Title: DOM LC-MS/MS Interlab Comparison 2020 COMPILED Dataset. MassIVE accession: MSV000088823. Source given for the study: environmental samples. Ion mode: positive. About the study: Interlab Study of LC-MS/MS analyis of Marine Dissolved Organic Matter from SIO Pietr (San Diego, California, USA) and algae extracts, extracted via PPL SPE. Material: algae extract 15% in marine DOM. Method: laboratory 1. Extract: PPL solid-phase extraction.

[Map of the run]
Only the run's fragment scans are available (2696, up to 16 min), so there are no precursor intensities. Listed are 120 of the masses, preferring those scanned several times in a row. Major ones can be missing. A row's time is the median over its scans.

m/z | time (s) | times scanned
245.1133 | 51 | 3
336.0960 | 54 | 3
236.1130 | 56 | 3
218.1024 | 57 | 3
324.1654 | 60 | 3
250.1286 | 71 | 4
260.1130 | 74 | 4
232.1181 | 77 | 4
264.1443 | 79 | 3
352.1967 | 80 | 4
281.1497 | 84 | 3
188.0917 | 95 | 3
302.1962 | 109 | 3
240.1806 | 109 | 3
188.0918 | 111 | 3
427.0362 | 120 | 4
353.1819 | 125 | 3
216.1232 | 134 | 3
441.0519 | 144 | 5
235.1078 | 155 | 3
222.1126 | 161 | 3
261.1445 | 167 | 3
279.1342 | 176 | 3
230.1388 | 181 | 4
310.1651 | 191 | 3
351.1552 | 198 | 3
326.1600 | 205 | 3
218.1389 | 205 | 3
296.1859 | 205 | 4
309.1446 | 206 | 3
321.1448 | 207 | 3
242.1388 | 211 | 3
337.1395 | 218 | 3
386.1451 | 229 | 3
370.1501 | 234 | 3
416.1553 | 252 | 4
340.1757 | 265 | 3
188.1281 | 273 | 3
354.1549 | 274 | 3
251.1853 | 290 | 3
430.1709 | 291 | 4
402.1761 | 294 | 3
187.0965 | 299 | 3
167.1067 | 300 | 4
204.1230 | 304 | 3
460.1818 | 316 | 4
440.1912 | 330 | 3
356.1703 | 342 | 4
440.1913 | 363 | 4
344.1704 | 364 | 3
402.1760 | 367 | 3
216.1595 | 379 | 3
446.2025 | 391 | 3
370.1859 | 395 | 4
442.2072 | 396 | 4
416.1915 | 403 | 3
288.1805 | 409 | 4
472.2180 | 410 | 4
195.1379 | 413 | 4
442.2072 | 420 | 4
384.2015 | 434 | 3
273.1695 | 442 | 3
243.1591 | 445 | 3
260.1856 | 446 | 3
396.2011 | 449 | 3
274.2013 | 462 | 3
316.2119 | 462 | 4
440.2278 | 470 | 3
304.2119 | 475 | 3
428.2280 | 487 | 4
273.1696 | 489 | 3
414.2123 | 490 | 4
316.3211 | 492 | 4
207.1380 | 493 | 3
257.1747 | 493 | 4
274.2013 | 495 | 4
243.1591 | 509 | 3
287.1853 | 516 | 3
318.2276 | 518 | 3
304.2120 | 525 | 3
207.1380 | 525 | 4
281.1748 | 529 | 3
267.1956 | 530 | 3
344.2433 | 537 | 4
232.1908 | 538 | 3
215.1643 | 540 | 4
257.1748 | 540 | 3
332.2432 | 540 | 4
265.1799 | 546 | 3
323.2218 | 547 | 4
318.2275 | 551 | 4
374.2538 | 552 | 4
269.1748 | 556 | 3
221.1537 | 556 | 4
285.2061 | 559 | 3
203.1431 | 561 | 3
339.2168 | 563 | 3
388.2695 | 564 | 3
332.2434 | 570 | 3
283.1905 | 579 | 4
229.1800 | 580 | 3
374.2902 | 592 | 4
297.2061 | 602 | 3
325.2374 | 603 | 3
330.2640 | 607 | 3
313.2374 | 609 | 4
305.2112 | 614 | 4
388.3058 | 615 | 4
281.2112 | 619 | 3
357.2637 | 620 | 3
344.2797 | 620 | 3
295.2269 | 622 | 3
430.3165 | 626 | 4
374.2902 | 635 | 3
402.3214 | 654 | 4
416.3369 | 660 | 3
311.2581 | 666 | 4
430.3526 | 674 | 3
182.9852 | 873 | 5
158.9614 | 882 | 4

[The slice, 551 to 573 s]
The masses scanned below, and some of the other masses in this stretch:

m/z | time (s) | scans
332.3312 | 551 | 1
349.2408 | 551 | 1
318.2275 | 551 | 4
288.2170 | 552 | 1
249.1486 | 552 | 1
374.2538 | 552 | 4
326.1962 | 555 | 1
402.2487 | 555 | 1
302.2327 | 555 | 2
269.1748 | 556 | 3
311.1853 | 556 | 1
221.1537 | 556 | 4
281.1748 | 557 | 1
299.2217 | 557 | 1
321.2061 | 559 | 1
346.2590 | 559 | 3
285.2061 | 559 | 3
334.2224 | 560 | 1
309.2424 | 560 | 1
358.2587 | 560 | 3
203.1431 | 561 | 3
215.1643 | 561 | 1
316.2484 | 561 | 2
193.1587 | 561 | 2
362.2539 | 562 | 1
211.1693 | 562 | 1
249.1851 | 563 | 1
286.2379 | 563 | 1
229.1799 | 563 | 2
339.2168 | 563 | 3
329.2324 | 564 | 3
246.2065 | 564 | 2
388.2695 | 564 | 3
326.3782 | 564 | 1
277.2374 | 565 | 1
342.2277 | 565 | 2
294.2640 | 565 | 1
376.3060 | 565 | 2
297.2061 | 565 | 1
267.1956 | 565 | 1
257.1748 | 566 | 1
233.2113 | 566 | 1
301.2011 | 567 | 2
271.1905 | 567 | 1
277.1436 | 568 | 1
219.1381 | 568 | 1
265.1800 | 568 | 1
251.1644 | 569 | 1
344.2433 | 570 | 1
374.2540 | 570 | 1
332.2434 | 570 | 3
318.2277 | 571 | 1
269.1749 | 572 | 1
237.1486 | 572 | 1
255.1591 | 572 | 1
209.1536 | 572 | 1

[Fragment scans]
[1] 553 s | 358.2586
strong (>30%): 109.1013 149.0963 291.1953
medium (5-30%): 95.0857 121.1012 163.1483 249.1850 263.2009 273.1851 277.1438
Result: Best ion formula, uncertain: C19H36NO5+.
Peak assignments:
- 95.0857 = C7H11+
- 109.1013 = C8H13+
- 121.1012 = C9H13+
- 149.0963 = C10H13O+
- 163.1483 = C12H19+
- 249.1850 = C16H25O2+
- 263.2009 = C17H27O2+
- 273.1851 = C18H25O2+
- 291.1953 = C18H27O3+
Chance of each structure for C19H32O5 [M+NH4]+:
- manadoperoxide B, CCC=C(C)C=CCCCC1(OC)CC(C)C(CC(=O)OC)OO1: 0.13
- none of these: 0.87

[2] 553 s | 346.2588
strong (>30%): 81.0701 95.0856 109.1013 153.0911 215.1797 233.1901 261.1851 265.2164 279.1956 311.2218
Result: Ion formula C18H36NO5+; adduct and structure open.
Peak assignments:
- 81.0701 = C6H9+
- 95.0856 = C7H11+
- 109.1013 = C8H13+
- 153.0911 = C9H13O2+
- 215.1797 = C16H23+
- 233.1901 = C16H25O+
- 261.1851 = C17H25O2+
- 265.2164 = C17H29O2+
- 279.1956 = C17H27O3+
- 311.2218 = C18H31O4+ (loss of H2O + NH3)

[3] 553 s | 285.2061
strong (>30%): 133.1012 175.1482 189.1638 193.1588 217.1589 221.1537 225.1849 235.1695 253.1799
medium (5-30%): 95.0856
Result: Ion C16H29O4+, likely [M+H]+ of C16H28O4; structure open.
Peak assignments:
- 95.0856 = C7H11+
- 133.1012 = C10H13+
- 175.1482 = C13H19+
- 189.1638 = C14H21+
- 193.1588 = C13H21O+ (loss of C3H8O3)
- 217.1589 = C15H21O+
- 221.1537 = C14H21O2+
- 225.1849 = C14H25O2+ (loss of C2H4O2)
- 235.1695 = C15H23O2+
- 253.1799 = C15H25O3+ (loss of CH4O)

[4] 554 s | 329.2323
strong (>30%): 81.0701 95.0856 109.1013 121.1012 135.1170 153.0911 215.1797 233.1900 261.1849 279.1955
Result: Ion C18H33O5+, likely [M+H]+ of C18H32O5; structure open.
Peak assignments:
- 81.0701 = C6H9+
- 95.0856 = C7H11+
- 109.1013 = C8H13+
- 121.1012 = C9H13+
- 135.1170 = C10H15+
- 153.0911 = C9H13O2+
- 215.1797 = C16H23+
- 233.1900 = C16H25O+
- 261.1849 = C17H25O2+
- 279.1955 = C17H27O3+

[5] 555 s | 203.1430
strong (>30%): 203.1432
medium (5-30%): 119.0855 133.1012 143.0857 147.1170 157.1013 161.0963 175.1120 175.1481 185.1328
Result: Ion formula C14H19O+; adduct and structure open.
Peak assignments:
- 119.0855 = C9H11+ (loss of C5H8O)
- 133.1012 = C10H13+ (loss of C4H6O)
- 143.0857 = C11H11+ (loss of C3H8O)
- 147.1170 = C11H15+ (loss of C3H4O)
- 157.1013 = C12H13+ (loss of C2H6O)
- 161.0963 = C11H13O+ (loss of C3H6)
- 175.1120 = C12H15O+ (loss of C2H4)
- 175.1481 = C13H19+ (loss of CO)
- 185.1328 = C14H17+ (loss of H2O)
- 203.1432 = C14H19O+ (precursor)

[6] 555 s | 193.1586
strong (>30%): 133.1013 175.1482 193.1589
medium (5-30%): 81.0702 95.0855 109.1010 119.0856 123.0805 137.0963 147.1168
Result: Ion formula C13H21O+; adduct and structure open.
Peak assignments:
- 81.0702 = C6H9+
- 95.0855 = C7H11+ (loss of C6H10O)
- 109.1010 = C8H13+ (loss of C5H8O)
- 119.0856 = C9H11+ (loss of C4H10O)
- 123.0805 = C8H11O+ (loss of C5H10)
- 133.1013 = C10H13+ (loss of C3H8O)
- 137.0963 = C9H13O+ (loss of C4H8)
- 147.1168 = C11H15+ (loss of C2H6O)
- 175.1482 = C13H19+ (loss of H2O)
- 193.1589 = C13H21O+ (precursor)

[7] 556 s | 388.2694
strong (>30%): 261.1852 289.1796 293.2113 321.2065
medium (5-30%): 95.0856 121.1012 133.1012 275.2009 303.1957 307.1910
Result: Ion C20H38NO6+, likely [M+NH4]+ of C20H34O6; structure open.
Peak assignments:
- 95.0856 = C7H11+
- 121.1012 = C9H13+
- 133.1012 = C10H13+
- 261.1852 = C17H25O2+
- 275.2009 = C18H27O2+
- 289.1796 = C18H25O3+
- 293.2113 = C18H29O3+
- 303.1957 = C19H27O3+
- 307.1910 = C18H27O4+
- 321.2065 = C19H29O4+

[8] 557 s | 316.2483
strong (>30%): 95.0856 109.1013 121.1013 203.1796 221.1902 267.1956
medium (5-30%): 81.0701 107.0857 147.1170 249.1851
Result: Ion formula C17H34NO4+; adduct and structure open.
Peak assignments:
- 81.0701 = C6H9+
- 95.0856 = C7H11+
- 107.0857 = C8H11+
- 109.1013 = C8H13+
- 121.1013 = C9H13+
- 147.1170 = C11H15+
- 203.1796 = C15H23+
- 221.1902 = C15H25O+
- 249.1851 = C16H25O2+
- 267.1956 = C16H27O3+

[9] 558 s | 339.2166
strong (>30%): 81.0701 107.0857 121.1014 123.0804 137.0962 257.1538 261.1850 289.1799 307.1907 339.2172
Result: Ion formula C19H31O5+; adduct and structure open.
Peak assignments:
- 81.0701 = C6H9+
- 107.0857 = C8H11+
- 121.1014 = C9H13+
- 123.0804 = C8H11O+
- 137.0962 = C9H13O+
- 257.1538 = C17H21O2+
- 261.1850 = C17H25O2+ (loss of C2H6O3)
- 289.1799 = C18H25O3+
- 307.1907 = C18H27O4+ (loss of CH4O)
- 339.2172 = C19H31O5+ (precursor)

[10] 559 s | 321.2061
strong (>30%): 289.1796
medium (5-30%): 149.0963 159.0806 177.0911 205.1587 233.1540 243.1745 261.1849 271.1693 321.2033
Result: Ion formula C19H29O4+; adduct and structure open. May be an in-source fragment.
Peak assignments:
- 149.0963 = C10H13O+
- 159.0806 = C11H11O+
- 177.0911 = C11H13O2+
- 205.1587 = C14H21O+
- 233.1540 = C15H21O2+ (loss of C4H8O2)
- 243.1745 = C17H23O+ (loss of C2H6O3)
- 261.1849 = C17H25O2+ (loss of C2H4O2)
- 271.1693 = C18H23O2+
- 289.1796 = C18H25O3+ (loss of CH4O)
- 321.2033 = C19H29O4+ (precursor)

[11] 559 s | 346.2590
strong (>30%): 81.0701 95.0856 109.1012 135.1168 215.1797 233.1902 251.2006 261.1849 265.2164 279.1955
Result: Elutes with scan 4, and together they fit one molecule, C18H32O5, as [M+H]+ there and [M+NH4]+ here. That would make the ion C18H36NO5+.
Peak assignments:
- 81.0701 = C6H9+
- 95.0856 = C7H11+
- 109.1012 = C8H13+
- 135.1168 = C10H15+
- 215.1797 = C16H23+
- 233.1902 = C16H25O+
- 251.2006 = C16H27O2+
- 261.1849 = C17H25O2+
- 265.2164 = C17H29O2+
- 279.1955 = C17H27O3+

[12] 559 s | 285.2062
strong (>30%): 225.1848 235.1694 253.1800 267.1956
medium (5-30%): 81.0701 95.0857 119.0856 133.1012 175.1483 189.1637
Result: Ion C16H29O4+, likely [M+H]+ of C16H28O4; structure open.
Peak assignments:
- 81.0701 = C6H9+
- 95.0857 = C7H11+
- 119.0856 = C9H11+
- 133.1012 = C10H13+
- 175.1483 = C13H19+
- 189.1637 = C14H21+
- 225.1848 = C14H25O2+ (loss of C2H4O2)
- 235.1694 = C15H23O2+
- 253.1800 = C15H25O3+ (loss of CH4O)
- 267.1956 = C16H27O3+ (loss of H2O)

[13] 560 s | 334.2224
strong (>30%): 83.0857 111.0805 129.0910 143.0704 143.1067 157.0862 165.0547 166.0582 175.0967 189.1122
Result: Ion C16H32NO6+, likely [M+NH4]+ of C16H28O6; structure open.
Peak assignments:
- 83.0857 = C6H11+
- 111.0805 = C7H11O+
- 129.0910 = C7H13O2+
- 143.0704 = C7H11O3+
- 143.1067 = C8H15O2+
- 157.0862 = C8H13O3+
- 165.0547 = C9H9O3+
- 175.0967 = C8H15O4+
- 189.1122 = C9H17O4+

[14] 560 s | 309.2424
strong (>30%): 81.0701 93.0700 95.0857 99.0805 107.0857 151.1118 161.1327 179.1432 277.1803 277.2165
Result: Ion formula C19H33O3+; adduct and structure open. Likely class: Fatty Acyls.
Peak assignments:
- 81.0701 = C6H9+
- 93.0700 = C7H9+
- 95.0857 = C7H11+
- 99.0805 = C6H11O+
- 107.0857 = C8H11+
- 151.1118 = C10H15O+
- 161.1327 = C12H17+
- 179.1432 = C12H19O+
- 277.2165 = C18H29O2+ (loss of CH4O)

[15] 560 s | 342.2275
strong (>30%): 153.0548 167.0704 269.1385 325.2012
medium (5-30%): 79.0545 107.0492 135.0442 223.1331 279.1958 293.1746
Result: Ion C18H32NO5+, likely [M+NH4]+ of C18H28O5; structure open.
Peak assignments:
- 79.0545 = C6H7+
- 107.0492 = C7H7O+
- 135.0442 = C8H7O2+
- 153.0548 = C8H9O3+
- 167.0704 = C9H11O3+
- 223.1331 = C13H19O3+
- 269.1385 = C14H21O5+ (loss of C4H11N)
- 279.1958 = C17H27O3+ (loss of CH5NO2)
- 293.1746 = C17H25O4+
- 325.2012 = C18H29O5+ (loss of NH3)

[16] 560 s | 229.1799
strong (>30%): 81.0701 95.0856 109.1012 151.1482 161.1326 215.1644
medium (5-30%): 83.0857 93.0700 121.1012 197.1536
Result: Ion C13H25O3+, likely [M+H]+ of C13H24O3; structure open. Likely class: Fatty Acyls.
Peak assignments:
- 81.0701 = C6H9+
- 83.0857 = C6H11+
- 93.0700 = C7H9+
- 95.0856 = C7H11+
- 109.1012 = C8H13+
- 121.1012 = C9H13+
- 151.1482 = C11H19+ (loss of C2H6O3)
- 161.1326 = C12H17+
- 197.1536 = C12H21O2+ (loss of CH4O)
- 215.1644 = C12H23O3+ (loss of CH2)

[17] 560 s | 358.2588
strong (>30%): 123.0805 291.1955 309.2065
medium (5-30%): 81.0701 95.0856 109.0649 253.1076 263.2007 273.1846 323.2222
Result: Ion formula C19H36NO5+; adduct and structure open.
Peak assignments:
- 81.0701 = C6H9+
- 95.0856 = C7H11+
- 109.0649 = C7H9O+
- 123.0805 = C8H11O+
- 263.2007 = C17H27O2+
- 273.1846 = C18H25O2+
- 291.1955 = C18H27O3+
- 309.2065 = C18H29O4+
- 323.2222 = C19H31O4+ (loss of H2O + NH3)

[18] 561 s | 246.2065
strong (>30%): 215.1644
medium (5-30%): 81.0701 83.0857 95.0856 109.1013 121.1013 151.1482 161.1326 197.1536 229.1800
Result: Appears at about the same time as scan 16, and together they fit one molecule, C13H24O3, as [M+H]+ there and [M+NH4]+ here. So this ion is probably C13H28NO3+.
Peak assignments:
- 81.0701 = C6H9+
- 83.0857 = C6H11+
- 95.0856 = C7H11+
- 109.1013 = C8H13+
- 121.1013 = C9H13+
- 151.1482 = C11H19+
- 161.1326 = C12H17+
- 197.1536 = C12H21O2+
- 215.1644 = C12H23O3+ (loss of CH5N)
- 229.1800 = C13H25O3+ (loss of NH3)

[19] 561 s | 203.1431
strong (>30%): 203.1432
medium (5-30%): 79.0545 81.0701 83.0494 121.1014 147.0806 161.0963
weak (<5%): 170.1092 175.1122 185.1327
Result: Ion formula C14H19O+; adduct and structure open.
Peak assignments:
- 79.0545 = C6H7+
- 81.0701 = C6H9+
- 83.0494 = C5H7O+
- 121.1014 = C9H13+ (loss of C5H6O)
- 147.0806 = C10H11O+ (loss of C4H8)
- 161.0963 = C11H13O+ (loss of C3H6)
- 170.1092 = C13H14+•
- 175.1122 = C12H15O+ (loss of C2H4)
- 185.1327 = C14H17+ (loss of H2O)
- 203.1432 = C14H19O+ (precursor)

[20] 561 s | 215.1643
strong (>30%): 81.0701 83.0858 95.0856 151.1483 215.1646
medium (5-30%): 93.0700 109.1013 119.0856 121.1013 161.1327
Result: Level 3: related to the [M+H]+ ion of 3-Hydroxydecanoic acid, CCCCCCCC(O)CC(=O)O, with +C2H2 (+26.0157 Da). Formula C12H22O3, [M+H]+. Treat the relationship as a lead only.
Peak assignments:
- 81.0701 = C6H9+
- 83.0858 = C6H11+
- 93.0700 = C7H9+
- 95.0856 = C7H11+
- 109.1013 = C8H13+
- 119.0856 = C9H11+
- 121.1013 = C9H13+
- 161.1327 = C12H17+ (loss of 3 H2O)
- 215.1646 = C12H23O3+ (precursor)

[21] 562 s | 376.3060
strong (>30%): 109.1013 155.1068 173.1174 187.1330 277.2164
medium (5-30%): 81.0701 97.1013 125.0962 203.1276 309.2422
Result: Ion C20H42NO5+, likely [M+NH4]+ of C20H38O5; structure open. Likely class: Fatty Acyls.
Peak assignments:
- 81.0701 = C6H9+
- 97.1013 = C7H13+
- 109.1013 = C8H13+
- 125.0962 = C8H13O+
- 155.1068 = C9H15O2+
- 173.1174 = C9H17O3+
- 187.1330 = C10H19O3+
- 203.1276 = C10H19O4+
- 277.2164 = C18H29O2+
- 309.2422 = C19H33O3+

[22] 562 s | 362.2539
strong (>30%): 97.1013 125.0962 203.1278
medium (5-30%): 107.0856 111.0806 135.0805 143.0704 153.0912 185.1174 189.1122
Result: Ion C18H36NO6+, likely [M+NH4]+ of C18H32O6; structure open. Likely class: Fatty Acyls.
Peak assignments:
- 97.1013 = C7H13+
- 107.0856 = C8H11+
- 111.0806 = C7H11O+
- 125.0962 = C8H13O+
- 135.0805 = C9H11O+
- 143.0704 = C7H11O3+
- 153.0912 = C9H13O2+
- 185.1174 = C10H17O3+
- 189.1122 = C9H17O4+
- 203.1278 = C10H19O4+

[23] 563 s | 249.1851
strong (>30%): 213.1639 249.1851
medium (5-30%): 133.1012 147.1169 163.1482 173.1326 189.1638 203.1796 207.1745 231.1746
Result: Elutes with scan 3, and the two masses fit one molecule, C16H28O4, as [M+H]+ there and [M+H-2H2O]+ here. So this ion is probably C16H25O2+.
Peak assignments:
- 133.1012 = C10H13+
- 147.1169 = C11H15+
- 163.1482 = C12H19+ (loss of C4H6O2)
- 173.1326 = C13H17+ (loss of C3H8O2)
- 189.1638 = C14H21+ (loss of C2H4O2)
- 203.1796 = C15H23+ (loss of CH2O2)
- 207.1745 = C14H23O+ (loss of C2H2O)
- 213.1639 = C16H21+ (loss of 2 H2O)
- 231.1746 = C16H23O+ (loss of H2O)
- 249.1851 = C16H25O2+ (precursor)

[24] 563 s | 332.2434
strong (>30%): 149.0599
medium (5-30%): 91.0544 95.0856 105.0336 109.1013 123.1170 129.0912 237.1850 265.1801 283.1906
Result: Ion formula C17H34NO5+; adduct and structure open.
Peak assignments:
- 91.0544 = C7H7+
- 95.0856 = C7H11+
- 105.0336 = C7H5O+
- 109.1013 = C8H13+
- 123.1170 = C9H15+
- 129.0912 = C7H13O2+
- 149.0599 = C9H9O2+
- 237.1850 = C15H25O2+
- 265.1801 = C16H25O3+
- 283.1906 = C16H27O4+

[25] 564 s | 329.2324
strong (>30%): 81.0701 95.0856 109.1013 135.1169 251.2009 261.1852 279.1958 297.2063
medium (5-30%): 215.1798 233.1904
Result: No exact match. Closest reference: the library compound, O=C(O)CCCCCCCCCCC(=O)CCCCC(=O)O ([M+H]+ 315.2166), shifted by +14.0157 (+CH2). So [M+H]+ of C18H32O5. The link is tentative.
Peak assignments:
- 81.0701 = C6H9+
- 95.0856 = C7H11+
- 109.1013 = C8H13+
- 135.1169 = C10H15+
- 215.1798 = C16H23+
- 233.1904 = C16H25O+
- 251.2009 = C16H27O2+ (loss of C2H6O3)
- 261.1852 = C17H25O2+
- 279.1958 = C17H27O3+
- 297.2063 = C17H29O4+ (loss of CH4O)

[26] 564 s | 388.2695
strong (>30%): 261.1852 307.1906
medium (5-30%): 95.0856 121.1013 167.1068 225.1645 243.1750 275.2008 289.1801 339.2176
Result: Ion C20H38NO6+, likely [M+NH4]+ of C20H34O6; structure open.
Peak assignments:
- 95.0856 = C7H11+
- 121.1013 = C9H13+
- 167.1068 = C10H15O2+
- 225.1645 = C17H21+
- 243.1750 = C17H23O+
- 261.1852 = C17H25O2+
- 275.2008 = C18H27O2+
- 289.1801 = C18H25O3+
- 307.1906 = C18H27O4+
- 339.2176 = C19H31O5+

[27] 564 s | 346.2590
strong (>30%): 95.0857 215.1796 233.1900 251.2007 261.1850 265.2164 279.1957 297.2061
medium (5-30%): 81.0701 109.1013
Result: Elutes with scan 4, and together they fit one molecule, C18H32O5, as [M+H]+ there and [M+NH4]+ here. So this ion is probably C18H36NO5+.
Peak assignments:
- 81.0701 = C6H9+
- 95.0857 = C7H11+
- 109.1013 = C8H13+
- 215.1796 = C16H23+
- 233.1900 = C16H25O+
- 251.2007 = C16H27O2+
- 261.1850 = C17H25O2+
- 265.2164 = C17H29O2+
- 279.1957 = C17H27O3+
- 297.2061 = C17H29O4+

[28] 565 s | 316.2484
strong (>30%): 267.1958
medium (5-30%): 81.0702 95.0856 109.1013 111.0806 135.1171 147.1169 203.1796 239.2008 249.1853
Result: Ion formula C17H34NO4+; adduct and structure open.
Peak assignments:
- 81.0702 = C6H9+
- 95.0856 = C7H11+
- 109.1013 = C8H13+
- 111.0806 = C7H11O+
- 135.1171 = C10H15+
- 147.1169 = C11H15+
- 203.1796 = C15H23+
- 239.2008 = C15H27O2+ (loss of C2H7NO2)
- 249.1853 = C16H25O2+
- 267.1958 = C16H27O3+

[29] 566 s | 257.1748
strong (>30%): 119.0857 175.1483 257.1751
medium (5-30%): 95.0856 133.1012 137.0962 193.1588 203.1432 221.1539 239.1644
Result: Ion formula C14H25O4+; adduct and structure open. Likely class: Fatty Acyls.
Peak assignments:
- 95.0856 = C7H11+
- 119.0857 = C9H11+
- 133.1012 = C10H13+
- 137.0962 = C9H13O+
- 175.1483 = C13H19+
- 193.1588 = C13H21O+ (loss of CH2O2 + H2O)
- 203.1432 = C14H19O+ (loss of 3 H2O)
- 221.1539 = C14H21O2+ (loss of 2 H2O)
- 239.1644 = C14H23O3+ (loss of H2O)
- 257.1751 = C14H25O4+ (precursor)

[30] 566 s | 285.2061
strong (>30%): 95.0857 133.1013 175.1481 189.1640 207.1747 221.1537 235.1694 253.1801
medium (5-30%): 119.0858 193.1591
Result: Ion C16H29O4+, likely [M+H]+ of C16H28O4; structure open.
Peak assignments:
- 95.0857 = C7H11+
- 119.0858 = C9H11+
- 133.1013 = C10H13+
- 175.1481 = C13H19+
- 189.1640 = C14H21+
- 193.1591 = C13H21O+ (loss of C3H8O3)
- 207.1747 = C14H23O+ (loss of C2H6O3)
- 221.1537 = C14H21O2+
- 235.1694 = C15H23O2+
- 253.1801 = C15H25O3+ (loss of CH4O)

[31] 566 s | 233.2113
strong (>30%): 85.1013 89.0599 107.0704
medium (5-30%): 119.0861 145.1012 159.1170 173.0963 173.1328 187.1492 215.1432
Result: Ion C13H29O3+, likely [M+H]+ of C13H28O3; structure open.

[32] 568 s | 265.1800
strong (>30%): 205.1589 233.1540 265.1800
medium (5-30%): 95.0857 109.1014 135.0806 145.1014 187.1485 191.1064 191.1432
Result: Level 3: related to the [M+H-2H2O]+ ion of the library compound, COC(=O)C1=CC(O)C23OOC1CC2(C)CCC3C(C)C, with +H4 (+4.0313 Da). That gives C16H25O3+. Treat the relationship as a lead only.
Peak assignments:
- 95.0857 = C7H11+
- 109.1014 = C8H13+
- 135.0806 = C9H11O+
- 145.1014 = C11H13+
- 187.1485 = C14H19+ (loss of C2H6O3)
- 191.1064 = C12H15O2+ (loss of C4H10O)
- 191.1432 = C13H19O+ (loss of C3H6O2)
- 205.1589 = C14H21O+ (loss of C2H4O2)
- 233.1540 = C15H21O2+ (loss of CH4O)
- 265.1800 = C16H25O3+ (precursor)

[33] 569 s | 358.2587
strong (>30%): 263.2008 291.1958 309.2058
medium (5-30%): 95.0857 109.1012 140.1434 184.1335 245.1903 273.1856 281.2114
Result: Ion formula C19H36NO5+; adduct and structure open.
Peak assignments:
- 95.0857 = C7H11+
- 109.1012 = C8H13+
- 184.1335 = C10H18NO2+
- 245.1903 = C17H25O+
- 263.2008 = C17H27O2+
- 273.1856 = C18H25O2+
- 281.2114 = C17H29O3+ (loss of C2H7NO2)
- 291.1958 = C18H27O3+
- 309.2058 = C18H29O4+

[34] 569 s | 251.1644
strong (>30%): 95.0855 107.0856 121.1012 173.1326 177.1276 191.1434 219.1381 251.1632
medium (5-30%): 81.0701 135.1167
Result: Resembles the [M+H]+ spectrum of Methyl jasmonate (CCC=CCC1C(=O)CCC1CC(=O)OC, m/z 225.1485); the precursor differs by +C2H2. Formula C15H22O3, [M+H]+. The scaffold is a hypothesis.
Peak assignments:
- 81.0701 = C6H9+
- 95.0855 = C7H11+
- 107.0856 = C8H11+
- 121.1012 = C9H13+
- 135.1167 = C10H15+
- 173.1326 = C13H17+ (loss of C2H6O3)
- 177.1276 = C12H17O+ (loss of C3H6O2)
- 191.1434 = C13H19O+ (loss of C2H4O2)
- 219.1381 = C14H19O2+ (loss of CH4O)
- 251.1632 = C15H23O3+ (precursor)

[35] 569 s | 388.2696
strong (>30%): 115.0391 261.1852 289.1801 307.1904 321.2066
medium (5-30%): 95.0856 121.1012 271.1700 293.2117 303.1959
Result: Ion C20H38NO6+, likely [M+NH4]+ of C20H34O6; structure open.
Peak assignments:
- 95.0856 = C7H11+
- 115.0391 = C5H7O3+
- 121.1012 = C9H13+
- 261.1852 = C17H25O2+
- 271.1700 = C18H23O2+
- 289.1801 = C18H25O3+
- 293.2117 = C18H29O3+
- 303.1959 = C19H27O3+
- 307.1904 = C18H27O4+
- 321.2066 = C19H29O4+

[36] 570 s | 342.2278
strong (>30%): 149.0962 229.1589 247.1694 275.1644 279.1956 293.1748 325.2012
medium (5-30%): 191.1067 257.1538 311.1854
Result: Ion C18H32NO5+, likely [M+NH4]+ of C18H28O5; structure open.
Peak assignments:
- 149.0962 = C10H13O+
- 229.1589 = C16H21O+
- 247.1694 = C16H23O2+
- 257.1538 = C17H21O2+
- 275.1644 = C17H23O3+
- 279.1956 = C17H27O3+ (loss of CH5NO2)
- 293.1748 = C17H25O4+
- 311.1854 = C17H27O5+ (loss of CH5N)
- 325.2012 = C18H29O5+ (loss of NH3)

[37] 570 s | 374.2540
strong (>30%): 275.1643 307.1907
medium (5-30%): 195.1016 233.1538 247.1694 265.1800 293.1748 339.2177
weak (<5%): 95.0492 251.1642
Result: Ion C19H36NO6+, likely [M+NH4]+ of C19H32O6; structure open.
Peak assignments:
- 95.0492 = C6H7O+
- 195.1016 = C11H15O3+
- 247.1694 = C16H23O2+
- 265.1800 = C16H25O3+
- 275.1643 = C17H23O3+
- 293.1748 = C17H25O4+
- 307.1907 = C18H27O4+
- 339.2177 = C19H31O5+ (loss of H2O + NH3)

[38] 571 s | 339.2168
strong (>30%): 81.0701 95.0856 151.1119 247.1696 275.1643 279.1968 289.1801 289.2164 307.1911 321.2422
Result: Best ion formula, uncertain: C19H31O5+.
Peak assignments:
- 81.0701 = C6H9+
- 95.0856 = C7H11+
- 151.1119 = C10H15O+
- 247.1696 = C16H23O2+ (loss of C3H8O3)
- 275.1643 = C17H23O3+
- 289.1801 = C18H25O3+
- 307.1911 = C18H27O4+ (loss of CH4O)

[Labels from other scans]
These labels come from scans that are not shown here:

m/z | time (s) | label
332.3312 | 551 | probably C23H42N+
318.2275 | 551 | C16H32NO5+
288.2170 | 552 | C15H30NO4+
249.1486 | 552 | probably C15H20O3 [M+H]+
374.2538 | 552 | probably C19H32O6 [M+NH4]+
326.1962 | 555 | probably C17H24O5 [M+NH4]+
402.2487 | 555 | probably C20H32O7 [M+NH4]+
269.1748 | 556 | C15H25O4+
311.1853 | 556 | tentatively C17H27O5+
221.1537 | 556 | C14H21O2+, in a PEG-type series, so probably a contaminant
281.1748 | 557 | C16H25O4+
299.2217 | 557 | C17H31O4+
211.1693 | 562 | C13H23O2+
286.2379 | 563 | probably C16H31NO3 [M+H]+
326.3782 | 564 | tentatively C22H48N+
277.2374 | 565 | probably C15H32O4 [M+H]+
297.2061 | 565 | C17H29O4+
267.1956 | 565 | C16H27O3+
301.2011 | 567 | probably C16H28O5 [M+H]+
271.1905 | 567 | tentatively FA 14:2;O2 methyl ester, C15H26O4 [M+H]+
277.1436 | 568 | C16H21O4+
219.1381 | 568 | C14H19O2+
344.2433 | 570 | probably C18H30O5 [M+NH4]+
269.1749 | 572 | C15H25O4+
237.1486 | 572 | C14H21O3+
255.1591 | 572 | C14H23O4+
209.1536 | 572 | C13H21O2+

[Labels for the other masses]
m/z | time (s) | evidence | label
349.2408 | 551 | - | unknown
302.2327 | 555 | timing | probably [M+NH4]+ of the molecule that gives 285.2061 (C16H28O4)
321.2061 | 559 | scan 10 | C19H29O4+
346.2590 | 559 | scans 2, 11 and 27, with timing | probably [M+NH4]+ of the molecule that gives 329.2324 (C18H32O5)
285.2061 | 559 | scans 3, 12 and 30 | probably C16H28O4 [M+H]+
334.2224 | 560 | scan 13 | probably C16H28O6 [M+NH4]+
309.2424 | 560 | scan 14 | C19H33O3+
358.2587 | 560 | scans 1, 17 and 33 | tentatively C19H36NO5+
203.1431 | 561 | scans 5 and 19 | C14H19O+
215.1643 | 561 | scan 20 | probably C12H22O3 [M+H]+
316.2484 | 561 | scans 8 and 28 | C17H34NO4+
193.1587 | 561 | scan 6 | C13H21O+
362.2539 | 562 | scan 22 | probably C18H32O6 [M+NH4]+
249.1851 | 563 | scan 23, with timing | probably [M+H-2H2O]+ of the molecule that gives 285.2061 (C16H28O4)
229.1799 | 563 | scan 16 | probably C13H24O3 [M+H]+
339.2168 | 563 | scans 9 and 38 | C19H31O5+, in a PEG-type series, so probably a contaminant
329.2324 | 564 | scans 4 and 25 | probably C18H32O5 [M+H]+
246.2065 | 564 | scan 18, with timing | probably [M+NH4]+ of the molecule that gives 229.1799 (C13H24O3)
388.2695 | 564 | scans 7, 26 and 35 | probably C20H34O6 [M+NH4]+
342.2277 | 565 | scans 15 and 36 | probably C18H28O5 [M+NH4]+
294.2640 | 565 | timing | probably [M+NH4]+ of the molecule that gives 277.2374 (C15H32O4)
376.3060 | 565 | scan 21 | probably C20H38O5 [M+NH4]+
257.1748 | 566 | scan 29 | C14H25O4+
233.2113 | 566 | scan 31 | probably C13H28O3 [M+H]+
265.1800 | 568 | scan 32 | C16H25O3+, in a PEG-type series, so probably a contaminant
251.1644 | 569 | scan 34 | probably C15H22O3 [M+H]+, in a PEG-type series, so probably a contaminant
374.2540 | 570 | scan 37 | probably C19H32O6 [M+NH4]+
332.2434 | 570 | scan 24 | C17H34NO5+
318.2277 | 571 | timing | probably [M+NH4]+ of the molecule that gives 301.2011 (C16H28O5)

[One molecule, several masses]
- At 559 s, 3 masses probably come from one molecule, C16H28O4: 285.2061 [M+H]+, 302.2327 [M+NH4]+ and 249.1851 [M+H-2H2O]+.
- At 563 s, 2 masses probably come from one molecule, C13H24O3: 229.1799 [M+H]+ and 246.2065 [M+NH4]+.
- At 564 s, 2 masses probably come from one molecule, C18H32O5: 329.2324 [M+H]+ and 346.2590 [M+NH4]+.
- At 565 s, 2 masses probably come from one molecule, C15H32O4: 277.2374 [M+H]+ and 294.2640 [M+NH4]+.
- At 567 s, 2 masses probably come from one molecule, C16H28O5: 301.2011 [M+H]+ and 318.2277 [M+NH4]+.